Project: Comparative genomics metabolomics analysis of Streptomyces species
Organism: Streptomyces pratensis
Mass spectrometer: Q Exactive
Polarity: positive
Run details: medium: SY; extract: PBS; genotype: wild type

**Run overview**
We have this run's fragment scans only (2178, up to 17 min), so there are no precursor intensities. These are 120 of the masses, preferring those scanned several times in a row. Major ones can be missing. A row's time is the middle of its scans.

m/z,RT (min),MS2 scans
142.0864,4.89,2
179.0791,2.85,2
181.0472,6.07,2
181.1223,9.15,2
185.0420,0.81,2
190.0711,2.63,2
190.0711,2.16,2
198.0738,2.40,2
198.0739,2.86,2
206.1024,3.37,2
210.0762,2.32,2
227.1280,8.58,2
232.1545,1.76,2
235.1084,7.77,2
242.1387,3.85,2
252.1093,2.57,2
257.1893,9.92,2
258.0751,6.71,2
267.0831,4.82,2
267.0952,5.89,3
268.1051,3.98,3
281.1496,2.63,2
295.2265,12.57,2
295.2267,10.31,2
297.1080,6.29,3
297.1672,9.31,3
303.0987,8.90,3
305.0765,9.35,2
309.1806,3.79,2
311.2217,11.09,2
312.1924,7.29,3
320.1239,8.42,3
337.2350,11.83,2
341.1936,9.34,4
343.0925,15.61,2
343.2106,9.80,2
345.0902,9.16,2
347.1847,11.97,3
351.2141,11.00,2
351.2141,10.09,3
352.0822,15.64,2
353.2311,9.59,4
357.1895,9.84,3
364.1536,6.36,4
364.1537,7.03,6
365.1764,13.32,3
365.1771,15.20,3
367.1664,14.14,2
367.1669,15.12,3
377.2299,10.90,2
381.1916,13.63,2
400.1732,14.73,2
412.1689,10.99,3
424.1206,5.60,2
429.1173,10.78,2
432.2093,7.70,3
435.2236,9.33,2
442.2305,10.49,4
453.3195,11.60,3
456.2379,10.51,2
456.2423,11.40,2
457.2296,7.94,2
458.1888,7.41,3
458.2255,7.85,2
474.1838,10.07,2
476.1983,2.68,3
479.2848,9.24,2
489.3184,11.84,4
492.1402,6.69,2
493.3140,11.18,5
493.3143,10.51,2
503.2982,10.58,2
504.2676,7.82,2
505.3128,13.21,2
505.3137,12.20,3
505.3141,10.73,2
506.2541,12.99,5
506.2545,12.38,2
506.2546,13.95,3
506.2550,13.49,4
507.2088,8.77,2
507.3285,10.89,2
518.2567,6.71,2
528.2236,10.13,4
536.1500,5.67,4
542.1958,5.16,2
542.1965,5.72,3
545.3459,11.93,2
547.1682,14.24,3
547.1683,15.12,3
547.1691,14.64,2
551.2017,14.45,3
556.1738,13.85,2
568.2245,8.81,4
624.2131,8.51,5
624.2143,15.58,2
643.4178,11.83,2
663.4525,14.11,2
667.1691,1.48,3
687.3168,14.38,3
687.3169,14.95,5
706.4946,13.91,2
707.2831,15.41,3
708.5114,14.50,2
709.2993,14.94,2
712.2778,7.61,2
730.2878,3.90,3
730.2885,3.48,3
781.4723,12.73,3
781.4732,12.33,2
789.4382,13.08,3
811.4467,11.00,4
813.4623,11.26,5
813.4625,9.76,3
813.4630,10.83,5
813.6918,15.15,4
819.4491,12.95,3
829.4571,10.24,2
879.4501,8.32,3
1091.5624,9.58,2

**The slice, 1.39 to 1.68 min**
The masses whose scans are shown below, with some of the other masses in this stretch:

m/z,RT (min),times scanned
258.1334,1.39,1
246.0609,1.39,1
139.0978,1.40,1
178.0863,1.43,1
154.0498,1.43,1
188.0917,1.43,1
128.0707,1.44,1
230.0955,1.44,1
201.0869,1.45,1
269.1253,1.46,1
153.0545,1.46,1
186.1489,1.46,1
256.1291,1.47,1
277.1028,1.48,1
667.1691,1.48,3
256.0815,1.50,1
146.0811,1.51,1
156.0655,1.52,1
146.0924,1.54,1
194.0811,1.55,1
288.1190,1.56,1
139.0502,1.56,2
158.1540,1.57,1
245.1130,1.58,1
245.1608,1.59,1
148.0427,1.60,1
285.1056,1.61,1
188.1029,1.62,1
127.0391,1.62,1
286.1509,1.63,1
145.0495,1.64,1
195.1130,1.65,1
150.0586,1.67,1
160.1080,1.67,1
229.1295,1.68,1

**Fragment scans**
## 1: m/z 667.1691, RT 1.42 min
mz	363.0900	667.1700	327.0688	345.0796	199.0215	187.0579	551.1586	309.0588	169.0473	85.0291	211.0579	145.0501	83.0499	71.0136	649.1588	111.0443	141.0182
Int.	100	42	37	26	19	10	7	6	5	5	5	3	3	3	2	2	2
[M+Na]+ of C24H36O20; a weak lead is CC1OC(O)C(OC2OC(C(=O)O)C(OC3OC(C)C(O)C(O)C3OC3OC(C(=O)O)=CC(O)C3O)C(O)C2O)C(O)C1O or something close to it. Likely class: Organooxygen compounds.
Peak formulas, by exact mass:
- 667.1700 = precursor
- 551.1586 = C20H32NaO16+
- 363.0900 = C12H20NaO11+
- 345.0796 = C12H18NaO10+
- 327.0688 = C12H16NaO9+
- 309.0588 = C12H14NaO8+
- 211.0579 = C8H12NaO5+
- 199.0215 = C6H8NaO6+
- 187.0579 = C6H12NaO5+
- 169.0473 = C6H10NaO4+
- 85.0291 = C4H5O2+

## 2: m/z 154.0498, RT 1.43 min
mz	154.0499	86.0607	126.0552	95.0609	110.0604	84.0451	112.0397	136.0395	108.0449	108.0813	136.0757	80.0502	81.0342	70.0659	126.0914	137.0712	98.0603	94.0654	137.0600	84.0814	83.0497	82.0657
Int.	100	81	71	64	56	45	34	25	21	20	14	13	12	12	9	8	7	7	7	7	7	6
C7H8NO3+; most likely C7H7NO3 as [M+H]+. No structure assigned.
Peak formulas, by exact mass:
- 154.0499 = precursor
- 136.0395 = C7H6NO2+ (H2O lost)
- 126.0552 = C6H8NO2+ (CO lost)
- 112.0397 = C5H6NO2+ (C2H2O lost)
- 110.0604 = C6H8NO+ (CO2 lost)
- 108.0449 = C6H6NO+ (CH2O2 lost)
- 98.0603 = C5H8NO+ (C2O2 lost)
- 84.0451 = C4H6NO+ (C3H2O2 lost)
- 83.0497 = C5H7O+ (C2HNO2 lost)
- 82.0657 = C5H8N+ (C2O3 lost)
- 81.0342 = C5H5O+ (C2H3NO2 lost)
- 80.0502 = C5H6N+ (C2H2O3 lost)
- 70.0659 = C4H8N+ (C3O3 lost)
Possible structures for C7H7NO3 [M+H]+ (probability):
- 5-Aminosalicylic acid, Nc1ccc(O)c(C(=O)O)c1: 10%
- none of these: 90%

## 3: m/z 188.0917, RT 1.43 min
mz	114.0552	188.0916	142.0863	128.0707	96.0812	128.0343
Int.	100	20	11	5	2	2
C8H14NO4+; most likely C8H13NO4 as [M+H]+. No structure assigned.
Peak formulas, by exact mass:
- 188.0916 = precursor
- 142.0863 = C7H12NO2+ (CH2O2 lost)
- 128.0707 = C6H10NO2+ (C2H4O2 lost)
- 114.0552 = C5H8NO2+ (C3H6O2 lost)

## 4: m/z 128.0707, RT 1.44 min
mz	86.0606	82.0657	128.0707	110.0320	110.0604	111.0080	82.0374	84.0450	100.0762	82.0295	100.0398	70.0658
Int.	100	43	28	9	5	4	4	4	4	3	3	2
C6H10NO2+; most likely C6H9NO2 as [M+H]+. No structure assigned.
Peak formulas, by exact mass:
- 128.0707 = precursor
- 110.0604 = C6H8NO+ (H2O lost)
- 86.0606 = C4H8NO+ (C2H2O lost)
- 82.0657 = C5H8N+ (CH2O2 lost)

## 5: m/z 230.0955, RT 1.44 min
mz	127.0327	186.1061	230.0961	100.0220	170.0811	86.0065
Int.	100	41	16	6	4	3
Level 2: Ergothioneine | C9H15N3O2S | [M+H]+ | C[N+](C)(C)C(Cc1c[nH]c(=S)[nH]1)C(=O)[O-].
Peak formulas, by exact mass:
- 230.0961 = precursor
- 186.1061 = C8H16N3S+ (CO2 lost)
- 127.0327 = C5H7N2S+
- 100.0220 = C4H6NS+
- 86.0065 = C3H4NS+

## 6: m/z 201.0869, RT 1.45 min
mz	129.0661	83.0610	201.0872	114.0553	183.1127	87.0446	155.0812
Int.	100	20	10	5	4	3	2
Composition C8H13N2O4+; not identified further. Likely class: Carboxylic acids and derivatives.
Peak formulas, by exact mass:
- 201.0872 = precursor
- 129.0661 = C5H9N2O2+ (C3H4O2 lost)
- 114.0553 = C5H8NO2+ (C3H5NO2 lost)
- 83.0610 = C4H7N2+

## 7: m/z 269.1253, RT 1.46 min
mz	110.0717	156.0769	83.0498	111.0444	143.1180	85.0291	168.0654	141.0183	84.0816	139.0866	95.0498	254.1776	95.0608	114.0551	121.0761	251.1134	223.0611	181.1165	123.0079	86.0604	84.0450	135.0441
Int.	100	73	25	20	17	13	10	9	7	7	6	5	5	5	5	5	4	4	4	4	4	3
C11H17N4O4+; most likely C11H16N4O4 as [M+H]+. No structure assigned. Likely class: Carboxylic acids and derivatives.
Peak formulas, by exact mass:
- 251.1134 = C11H15N4O3+ (H2O lost)
- 168.0654 = C8H10NO3+
- 156.0769 = C6H10N3O2+
- 143.1180 = C7H15N2O+
- 141.0183 = C6H5O4+
- 139.0866 = C7H11N2O+
- 121.0761 = C7H9N2+
- 114.0551 = C5H8NO2+
- 111.0444 = C6H7O2+
- 110.0717 = C5H8N3+
- 95.0608 = C5H7N2+
- 95.0498 = C6H7O+
- 85.0291 = C4H5O2+
- 84.0816 = C5H10N+
- 83.0498 = C5H7O+
Possible structures for C11H16N4O4 [M+H]+ (probability):
- N-Acetyl-L-carnosine, CC(=O)NCCC(=O)NC(Cc1cnc[nH]1)C(=O)O: 42%
- Hydroxyprolyl-Histidine, O=C(O)C(Cc1cnc[nH]1)NC(=O)C1CC(O)CN1: 6%
- CCC(=O)NCC(=O)NC(Cc1cnc[nH]1)C(=O)O: 6%
- none of these: 46%

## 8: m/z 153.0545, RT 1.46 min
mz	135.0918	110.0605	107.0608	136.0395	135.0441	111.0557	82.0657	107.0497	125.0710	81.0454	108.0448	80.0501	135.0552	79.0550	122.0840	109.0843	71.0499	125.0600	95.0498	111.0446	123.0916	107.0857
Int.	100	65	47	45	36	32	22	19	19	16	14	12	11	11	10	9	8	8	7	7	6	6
C8H9O3+; most likely C8H8O3 as [M+H]+. No structure assigned.

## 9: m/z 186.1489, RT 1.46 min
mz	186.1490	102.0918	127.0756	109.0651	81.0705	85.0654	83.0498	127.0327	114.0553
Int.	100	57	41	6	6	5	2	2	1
Composition C10H20NO2+; not identified further.
Peak formulas, by exact mass:
- 186.1490 = precursor
- 127.0756 = C7H11O2+ (C3H9N lost)
- 109.0651 = C7H9O+
- 102.0918 = C5H12NO+ (C5H8O lost)
- 85.0654 = C5H9O+
- 81.0705 = C6H9+

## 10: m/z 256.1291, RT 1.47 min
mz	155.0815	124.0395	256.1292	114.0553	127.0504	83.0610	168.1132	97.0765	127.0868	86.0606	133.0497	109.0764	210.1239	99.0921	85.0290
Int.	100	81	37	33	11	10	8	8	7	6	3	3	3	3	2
Composition C11H18N3O4+; not identified further. Likely class: Carboxylic acids and derivatives.
Peak formulas, by exact mass:
- 256.1292 = precursor
- 168.1132 = C8H14N3O+ (C3H4O3 lost)
- 155.0815 = C7H11N2O2+
- 127.0868 = C6H11N2O+
- 127.0504 = C5H7N2O2+
- 124.0395 = C6H6NO2+
- 114.0553 = C5H8NO2+
- 97.0765 = C5H9N2+
- 86.0606 = C4H8NO+
- 83.0610 = C4H7N2+

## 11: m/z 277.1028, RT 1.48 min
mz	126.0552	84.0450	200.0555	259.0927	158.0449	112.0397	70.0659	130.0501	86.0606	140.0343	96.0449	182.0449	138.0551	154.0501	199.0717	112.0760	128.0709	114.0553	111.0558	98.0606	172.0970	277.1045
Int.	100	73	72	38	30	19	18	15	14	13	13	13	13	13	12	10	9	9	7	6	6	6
[M+H]+ of C10H16N2O7; a weak lead is 4,5-diacetamido-3,6-dihydroxyoxane-2-carboxylic acid, CC(=O)NC1C(O)OC(C(=O)O)C(O)C1NC(C)=O or something close to it.
Peak formulas, by exact mass:
- 277.1045 = precursor
- 259.0927 = C10H15N2O6+ (H2O lost)
- 200.0555 = C8H10NO5+ (C2H7NO2 lost)
- 199.0717 = C8H11N2O4+ (C2H6O3 lost)
- 182.0449 = C8H8NO4+
- 172.0970 = C8H14NO3+
- 158.0449 = C6H8NO4+
- 154.0501 = C7H8NO3+
- 140.0343 = C6H6NO3+
- 138.0551 = C7H8NO2+
- 130.0501 = C5H8NO3+
- 128.0709 = C6H10NO2+
- 126.0552 = C6H8NO2+
- 114.0553 = C5H8NO2+
- 112.0760 = C6H10NO+
- 112.0397 = C5H6NO2+
- 111.0558 = C5H7N2O+
- 98.0606 = C5H8NO+
- 96.0449 = C5H6NO+
- 86.0606 = C4H8NO+
- 84.0450 = C4H6NO+
- 70.0659 = C4H8N+
Possible structures for C10H16N2O7 [M+H]+ (probability):
- 4,5-diacetamido-3,6-dihydroxyoxane-2-carboxylic acid, CC(=O)NC1C(O)OC(C(=O)O)C(O)C1NC(C)=O: 39%
- 4,5-diacetamido-2,3-dihydroxy-6-oxohexanoic acid, CC(=O)NC(C=O)C(NC(C)=O)C(O)C(O)C(=O)O: 9%
- none of these: 52%

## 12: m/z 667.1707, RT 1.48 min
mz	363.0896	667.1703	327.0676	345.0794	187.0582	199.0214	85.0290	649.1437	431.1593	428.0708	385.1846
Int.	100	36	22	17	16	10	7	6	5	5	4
[M+Na]+ of C24H36O20; a weak lead is CC1OC(O)C(OC2OC(C(=O)O)C(OC3OC(C)C(O)C(O)C3OC3OC(C(=O)O)=CC(O)C3O)C(O)C2O)C(O)C1O or something close to it. Likely class: Organooxygen compounds.
Peak formulas, by exact mass:
- 667.1703 = precursor
- 363.0896 = C12H20NaO11+
- 345.0794 = C12H18NaO10+
- 199.0214 = C6H8NaO6+
- 187.0582 = C6H12NaO5+
- 85.0290 = C4H5O2+

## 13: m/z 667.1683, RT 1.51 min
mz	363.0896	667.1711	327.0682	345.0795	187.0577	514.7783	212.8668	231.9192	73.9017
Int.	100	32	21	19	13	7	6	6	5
[M+Na]+ of C24H36O20; a weak lead is CC1OC(O)C(OC2OC(C(=O)O)C(OC3OC(C)C(O)C(O)C3OC3OC(C(=O)O)=CC(O)C3O)C(O)C2O)C(O)C1O or something close to it. Likely class: Organooxygen compounds.
Peak formulas, by exact mass:
- 667.1711 = precursor
- 363.0896 = C12H20NaO11+
- 345.0795 = C12H18NaO10+
- 327.0682 = C12H16NaO9+
- 187.0577 = C6H12NaO5+

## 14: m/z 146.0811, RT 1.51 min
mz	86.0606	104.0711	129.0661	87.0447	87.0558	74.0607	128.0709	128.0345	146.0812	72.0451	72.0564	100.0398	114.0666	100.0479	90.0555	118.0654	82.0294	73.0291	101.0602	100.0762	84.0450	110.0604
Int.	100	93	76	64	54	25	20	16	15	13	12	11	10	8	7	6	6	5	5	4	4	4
C6H12NO3+; most likely C6H11NO3 as [M+H]+. No structure assigned. Likely class: Carboxylic acids and derivatives.
Peak formulas, by exact mass:
- 146.0812 = precursor
- 128.0709 = C6H10NO2+ (H2O lost)
- 104.0711 = C4H10NO2+ (C2H2O lost)
- 101.0602 = C5H9O2+ (CH3NO lost)
- 100.0762 = C5H10NO+ (CH2O2 lost)
- 100.0398 = C4H6NO2+ (C2H6O lost)
- 90.0555 = C3H8NO2+ (C3H4O lost)
- 87.0447 = C4H7O2+ (C2H5NO lost)
- 86.0606 = C4H8NO+ (C2H4O2 lost)
- 82.0294 = C4H4NO+
- 74.0607 = C3H8NO+ (C3H4O2 lost)
- 73.0291 = C3H5O2+ (C3H7NO lost)
- 72.0451 = C3H6NO+ (C3H6O2 lost)

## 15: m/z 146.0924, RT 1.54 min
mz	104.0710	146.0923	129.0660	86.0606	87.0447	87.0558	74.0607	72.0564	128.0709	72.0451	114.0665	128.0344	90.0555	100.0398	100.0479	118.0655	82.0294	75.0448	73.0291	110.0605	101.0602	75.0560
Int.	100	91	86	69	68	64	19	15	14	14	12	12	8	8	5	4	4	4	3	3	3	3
C5H12N3O2+; most likely C5H11N3O2 as [M+H]+. No structure assigned. Likely class: Carboxylic acids and derivatives.
Peak formulas, by exact mass:
- 146.0923 = precursor
- 129.0660 = C5H9N2O2+ (NH3 lost)
- 114.0665 = C4H8N3O+ (CH4O lost)
- 104.0710 = C4H10NO2+ (CH2N2 lost)
- 100.0398 = C4H6NO2+ (CH6N2 lost)
- 90.0555 = C3H8NO2+ (C2H4N2 lost)
- 87.0558 = C3H7N2O+ (C2H5NO lost)
- 87.0447 = C4H7O2+ (CH5N3 lost)
- 86.0606 = C4H8NO+ (CH4N2O lost)
- 82.0294 = C4H4NO+
- 74.0607 = C3H8NO+ (C2H4N2O lost)
- 72.0451 = C3H6NO+ (C2H6N2O lost)

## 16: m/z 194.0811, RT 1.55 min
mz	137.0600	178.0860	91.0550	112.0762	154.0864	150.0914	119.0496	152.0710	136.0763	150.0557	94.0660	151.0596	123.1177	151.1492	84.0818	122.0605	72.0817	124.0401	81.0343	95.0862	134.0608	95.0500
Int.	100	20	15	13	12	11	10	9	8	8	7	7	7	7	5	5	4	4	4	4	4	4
Composition C10H12NO3+; not identified further.
Peak formulas, by exact mass:
- 152.0710 = C8H10NO2+ (C2H2O lost)
- 150.0914 = C9H12NO+ (CO2 lost)
- 150.0557 = C8H8NO2+ (C2H4O lost)
- 137.0600 = C8H9O2+ (C2H3NO lost)
- 136.0763 = C8H10NO+ (C2H2O2 lost)
- 134.0608 = C8H8NO+ (C2H4O2 lost)
- 124.0401 = C6H6NO2+ (C4H6O lost)
- 122.0605 = C7H8NO+ (C3H4O2 lost)
- 119.0496 = C8H7O+ (C2H5NO2 lost)
- 112.0762 = C6H10NO+ (C4H2O2 lost)
- 95.0862 = C7H11+ (C3HNO3 lost)
- 94.0660 = C6H8N+
- 91.0550 = C7H7+
- 81.0343 = C5H5O+

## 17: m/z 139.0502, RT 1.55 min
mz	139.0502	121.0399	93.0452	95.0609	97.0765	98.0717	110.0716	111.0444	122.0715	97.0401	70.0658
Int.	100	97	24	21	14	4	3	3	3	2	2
[M+H]+ of C6H6N2O2, probably Urocanic acid, O=C(O)C=Cc1cnc[nH]1. Likely class: Azoles.
Peak formulas, by exact mass:
- 139.0502 = precursor
- 121.0399 = C6H5N2O+ (H2O lost)
- 95.0609 = C5H7N2+ (CO2 lost)
- 93.0452 = C5H5N2+ (CH2O2 lost)
Possible structures for C6H6N2O2 [M+H]+ (probability):
- Urocanic acid, O=C(O)C=Cc1cnc[nH]1: 79%
- none of these: 21%

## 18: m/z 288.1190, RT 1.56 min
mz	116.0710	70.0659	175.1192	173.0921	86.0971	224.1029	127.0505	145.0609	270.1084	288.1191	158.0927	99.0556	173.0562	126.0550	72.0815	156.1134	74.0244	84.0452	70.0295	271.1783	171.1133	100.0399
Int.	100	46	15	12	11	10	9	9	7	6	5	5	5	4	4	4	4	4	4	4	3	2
C11H18N3O6+; most likely C11H17N3O6 as [M+H]+. No structure assigned.
Peak formulas, by exact mass:
- 288.1191 = precursor
- 270.1084 = C11H16N3O5+ (H2O lost)
- 224.1029 = C10H14N3O3+ (CH2O2 + H2O lost)
- 173.0921 = C7H13N2O3+
- 173.0562 = C6H9N2O4+
- 158.0927 = C6H12N3O2+
- 156.1134 = C7H14N3O+
- 145.0609 = C5H9N2O3+
- 127.0505 = C5H7N2O2+
- 126.0550 = C6H8NO2+
- 116.0710 = C5H10NO2+
- 99.0556 = C4H7N2O+
- 86.0971 = C5H12N+
- 72.0815 = C4H10N+
- 70.0659 = C4H8N+
Possible structures for C11H17N3O6 [M+H]+ (probability):
- Asp-Gly-Pro, NC(CC(=O)O)C(=O)NCC(=O)N1CCCC1C(=O)O: 27%
- NC(CC(=O)NCC(=O)N1CCCC1C(=O)O)C(=O)O (in silico): 9%
- none of these: 64%

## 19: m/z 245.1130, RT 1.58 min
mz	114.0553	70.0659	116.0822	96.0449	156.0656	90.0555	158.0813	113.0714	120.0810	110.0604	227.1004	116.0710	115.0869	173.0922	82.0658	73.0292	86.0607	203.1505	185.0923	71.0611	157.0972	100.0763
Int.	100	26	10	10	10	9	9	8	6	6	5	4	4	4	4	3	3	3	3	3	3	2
Composition C10H17N2O5+; not identified further. Likely class: Carboxylic acids and derivatives.
Peak formulas, by exact mass:
- 173.0922 = C7H13N2O3+ (C3H4O2 lost)
- 158.0813 = C7H12NO3+ (C3H5NO2 lost)
- 156.0656 = C7H10NO3+ (C3H7NO2 lost)
- 120.0810 = C8H10N+
- 116.0710 = C5H10NO2+
- 115.0869 = C5H11N2O+
- 114.0553 = C5H8NO2+
- 113.0714 = C5H9N2O+
- 110.0604 = C6H8NO+
- 96.0449 = C5H6NO+
- 90.0555 = C3H8NO2+
- 70.0659 = C4H8N+

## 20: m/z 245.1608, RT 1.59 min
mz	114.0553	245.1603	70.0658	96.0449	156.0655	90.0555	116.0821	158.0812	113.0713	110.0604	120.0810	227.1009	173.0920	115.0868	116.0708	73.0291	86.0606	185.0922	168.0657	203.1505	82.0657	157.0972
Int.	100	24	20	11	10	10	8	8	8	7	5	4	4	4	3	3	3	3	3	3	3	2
C10H21N4O3+; most likely C10H20N4O3 as [M+H]+. No structure assigned. Likely class: Carboxylic acids and derivatives. This scan alone may not settle the call.
Peak formulas, by exact mass:
- 245.1603 = precursor
- 173.0920 = C7H13N2O3+ (C3H8N2 lost)
- 158.0812 = C7H12NO3+ (C3H9N3 lost)
- 156.0655 = C7H10NO3+ (C3H11N3 lost)
- 120.0810 = C8H10N+
- 116.0821 = C4H10N3O+
- 114.0553 = C5H8NO2+
- 113.0713 = C5H9N2O+
- 110.0604 = C6H8NO+
- 96.0449 = C5H6NO+
- 90.0555 = C3H8NO2+
- 70.0658 = C4H8N+
Possible structures for C10H20N4O3 [M+H]+ (probability):
- CC(=O)NC(CCCNC(=N)N(C)C)C(=O)O (in silico): 8%
- CN=C(NC)NCCCC(NC(C)=O)C(=O)O (in silico): 3%
- none of these: 89%

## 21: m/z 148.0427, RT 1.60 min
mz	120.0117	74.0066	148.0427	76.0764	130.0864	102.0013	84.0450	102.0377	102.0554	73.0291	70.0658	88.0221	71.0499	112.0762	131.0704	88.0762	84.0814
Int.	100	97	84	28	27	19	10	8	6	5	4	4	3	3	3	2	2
Composition C5H10NO2S+; not identified further.
Peak formulas, by exact mass:
- 148.0427 = precursor
- 120.0117 = C3H6NO2S+ (C2H4 lost)
- 102.0554 = C4H8NO2+ (CH2S lost)
- 102.0377 = C4H8NS+ (CH2O2 lost)
- 102.0013 = C3H4NOS+ (C2H6O lost)
- 84.0450 = C4H6NO+ (CH4OS lost)
- 76.0764 = C3H10NO+ (C2OS lost)
- 74.0066 = C2H4NS+ (C3H6O2 lost)
- 73.0291 = C3H5O2+ (C2H5NS lost)

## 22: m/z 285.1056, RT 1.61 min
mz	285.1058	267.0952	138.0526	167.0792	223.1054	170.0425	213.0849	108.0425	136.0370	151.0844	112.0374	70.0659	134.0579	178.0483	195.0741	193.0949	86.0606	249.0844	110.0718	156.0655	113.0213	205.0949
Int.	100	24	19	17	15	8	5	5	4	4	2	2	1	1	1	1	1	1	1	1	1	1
C10H18N2NaO6+; most likely C10H18N2O6 as [M+Na]+. No structure assigned.
Peak formulas, by exact mass:
- 285.1058 = precursor
- 267.0952 = C10H16N2NaO5+ (H2O lost)
- 223.1054 = C9H16N2NaO3+ (CH2O3 lost)
- 213.0849 = C7H14N2NaO4+ (C3H4O2 lost)
- 195.0741 = C7H12N2NaO3+ (C3H6O3 lost)
- 193.0949 = C8H14N2NaO2+ (C2H4O4 lost)
- 178.0483 = C7H9NNaO3+
- 170.0425 = C5H9NNaO4+
- 167.0792 = C6H12N2NaO2+
- 151.0844 = C6H12N2NaO+
- 138.0526 = C5H9NNaO2+
- 136.0370 = C5H7NNaO2+
- 134.0579 = C6H9NNaO+
- 112.0374 = C3H7NNaO2+
- 108.0425 = C4H7NNaO+
- 86.0606 = C4H8NO+
- 70.0659 = C4H8N+

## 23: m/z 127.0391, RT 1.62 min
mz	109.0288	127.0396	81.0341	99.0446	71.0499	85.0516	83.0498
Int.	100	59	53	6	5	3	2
Composition C6H7O3+; not identified further.
Peak formulas, by exact mass:
- 127.0396 = precursor
- 109.0288 = C6H5O2+ (H2O lost)
- 99.0446 = C5H7O2+ (CO lost)
- 81.0341 = C5H5O+ (CH2O2 lost)
- 71.0499 = C4H7O+ (C2O2 lost)

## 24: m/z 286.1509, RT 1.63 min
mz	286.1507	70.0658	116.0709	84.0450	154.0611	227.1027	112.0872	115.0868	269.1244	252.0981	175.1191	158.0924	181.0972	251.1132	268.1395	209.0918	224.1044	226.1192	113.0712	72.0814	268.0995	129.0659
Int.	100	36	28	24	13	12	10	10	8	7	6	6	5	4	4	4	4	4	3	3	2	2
C11H20N5O4+; most likely C11H19N5O4 as [M+H]+. No structure assigned. Likely class: Carboxylic acids and derivatives.
Peak formulas, by exact mass:
- 286.1507 = precursor
- 269.1244 = C11H17N4O4+ (NH3 lost)
- 227.1027 = C10H15N2O4+ (CH5N3 lost)
- 226.1192 = C10H16N3O3+ (CH4N2O lost)
- 224.1044 = C10H14N3O3+ (CH6N2O lost)
- 209.0918 = C10H13N2O3+ (CH7N3O lost)
- 181.0972 = C9H13N2O2+
- 175.1191 = C6H15N4O2+
- 158.0924 = C6H12N3O2+
- 154.0611 = C6H8N3O2+
- 129.0659 = C5H9N2O2+
- 116.0709 = C5H10NO2+
- 115.0868 = C5H11N2O+
- 113.0712 = C5H9N2O+
- 112.0872 = C5H10N3+
- 84.0450 = C4H6NO+
- 72.0814 = C4H10N+
- 70.0658 = C4H8N+
Possible structures for C11H19N5O4 [M+H]+ (probability):
- NC(N)=NCCCC(NC(=O)C1CCC(=O)N1)C(=O)O: 17%
- none of these: 83%

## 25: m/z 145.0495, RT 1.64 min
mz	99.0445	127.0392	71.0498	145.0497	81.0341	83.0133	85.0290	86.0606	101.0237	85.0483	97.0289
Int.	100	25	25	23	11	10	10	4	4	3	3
Composition C6H9O4+; not identified further.
Peak formulas, by exact mass:
- 145.0497 = precursor
- 127.0392 = C6H7O3+ (H2O lost)
- 99.0445 = C5H7O2+ (CH2O2 lost)
- 85.0290 = C4H5O2+ (C2H4O2 lost)
- 83.0133 = C4H3O2+ (C2H6O2 lost)
- 81.0341 = C5H5O+ (CH2O2 + H2O lost)
- 71.0498 = C4H7O+ (C2H2O3 lost)

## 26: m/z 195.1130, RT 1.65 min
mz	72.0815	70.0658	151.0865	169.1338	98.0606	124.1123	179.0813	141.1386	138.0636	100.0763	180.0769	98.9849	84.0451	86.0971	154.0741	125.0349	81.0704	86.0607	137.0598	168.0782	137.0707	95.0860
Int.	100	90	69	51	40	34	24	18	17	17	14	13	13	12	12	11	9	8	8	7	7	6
C10H15N2O2+; most likely C10H14N2O2 as [M+H]+. No structure assigned.
Peak formulas, by exact mass:
- 179.0813 = C9H11N2O2+ (CH4 lost)
- 154.0741 = C7H10N2O2+•
- 151.0865 = C8H11N2O+ (C2H4O lost)
- 137.0707 = C7H9N2O+ (C3H6O lost)
- 137.0598 = C8H9O2+ (C2H6N2 lost)
- 125.0349 = C5H5N2O2+ (C5H10 lost)
- 124.1123 = C8H14N+ (C2HNO2 lost)
- 100.0763 = C5H10NO+ (C5H5NO lost)
- 98.0606 = C5H8NO+ (C5H7NO lost)
- 95.0860 = C7H11+
- 86.0971 = C5H12N+
- 86.0607 = C4H8NO+
- 84.0451 = C4H6NO+
- 81.0704 = C6H9+
- 72.0815 = C4H10N+
- 70.0658 = C4H8N+

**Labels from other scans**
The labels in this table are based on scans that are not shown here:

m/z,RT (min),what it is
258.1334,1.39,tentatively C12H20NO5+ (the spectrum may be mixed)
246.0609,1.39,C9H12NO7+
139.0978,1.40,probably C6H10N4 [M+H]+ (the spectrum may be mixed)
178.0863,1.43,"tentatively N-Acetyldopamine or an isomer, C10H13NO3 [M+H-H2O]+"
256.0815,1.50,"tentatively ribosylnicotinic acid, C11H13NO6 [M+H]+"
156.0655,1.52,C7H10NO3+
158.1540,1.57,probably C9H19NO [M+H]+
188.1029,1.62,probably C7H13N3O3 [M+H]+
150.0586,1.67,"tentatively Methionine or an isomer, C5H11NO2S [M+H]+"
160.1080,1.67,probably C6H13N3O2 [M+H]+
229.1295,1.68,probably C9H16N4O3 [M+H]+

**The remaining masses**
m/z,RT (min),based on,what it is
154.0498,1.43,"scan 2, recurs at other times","probably C7H7NO3 [M+H]+ (perhaps background, or a peak's tail)"
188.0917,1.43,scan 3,probably C8H13NO4 [M+H]+
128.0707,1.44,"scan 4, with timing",probably [M+H-H2O]+ of the molecule that gives 146.0811 (C6H11NO3)
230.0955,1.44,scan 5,"putatively Ergothioneine, C9H15N3O2S [M+H]+"
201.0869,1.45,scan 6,C8H13N2O4+
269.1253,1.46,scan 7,probably C11H16N4O4 [M+H]+
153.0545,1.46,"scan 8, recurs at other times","probably C8H8O3 [M+H]+ (perhaps background, or a peak's tail)"
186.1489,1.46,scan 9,C10H20NO2+
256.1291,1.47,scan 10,C11H18N3O4+
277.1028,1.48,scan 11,"tentatively 4,5-diacetamido-3,6-dihydroxyoxane-2-carboxylic acid or an isomer, C10H16N2O7 [M+H]+"
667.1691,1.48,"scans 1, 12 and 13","tentatively CC1OC(O)C(OC2OC(C(=O)O)C(OC3OC(C)C(O)C(O)C3OC3OC(C(=O)O)=CC(O)C3O)C(O)C2O)C(O)C1O or an isomer, C24H36O20 [M+Na]+"
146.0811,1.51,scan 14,probably C6H11NO3 [M+H]+
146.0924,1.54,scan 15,probably C5H11N3O2 [M+H]+
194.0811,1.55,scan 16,C10H12NO3+
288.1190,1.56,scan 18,probably C11H17N3O6 [M+H]+
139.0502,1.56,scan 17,"likely Urocanic acid, C6H6N2O2 [M+H]+"
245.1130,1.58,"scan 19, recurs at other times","C10H17N2O5+ (perhaps background, or a peak's tail)"
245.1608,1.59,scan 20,probably C10H20N4O3 [M+H]+
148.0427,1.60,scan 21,C5H10NO2S+
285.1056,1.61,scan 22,probably C10H18N2O6 [M+Na]+
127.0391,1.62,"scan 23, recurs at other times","C6H7O3+ (perhaps background, or a peak's tail)"
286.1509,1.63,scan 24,probably C11H19N5O4 [M+H]+
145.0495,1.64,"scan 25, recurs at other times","C6H9O4+ (perhaps background, or a peak's tail)"
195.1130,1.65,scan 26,probably C10H14N2O2 [M+H]+

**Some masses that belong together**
- At 1.51 min, 2 masses probably come from one molecule, C6H11NO3: 146.0811 [M+H]+ and 128.0707 [M+H-H2O]+.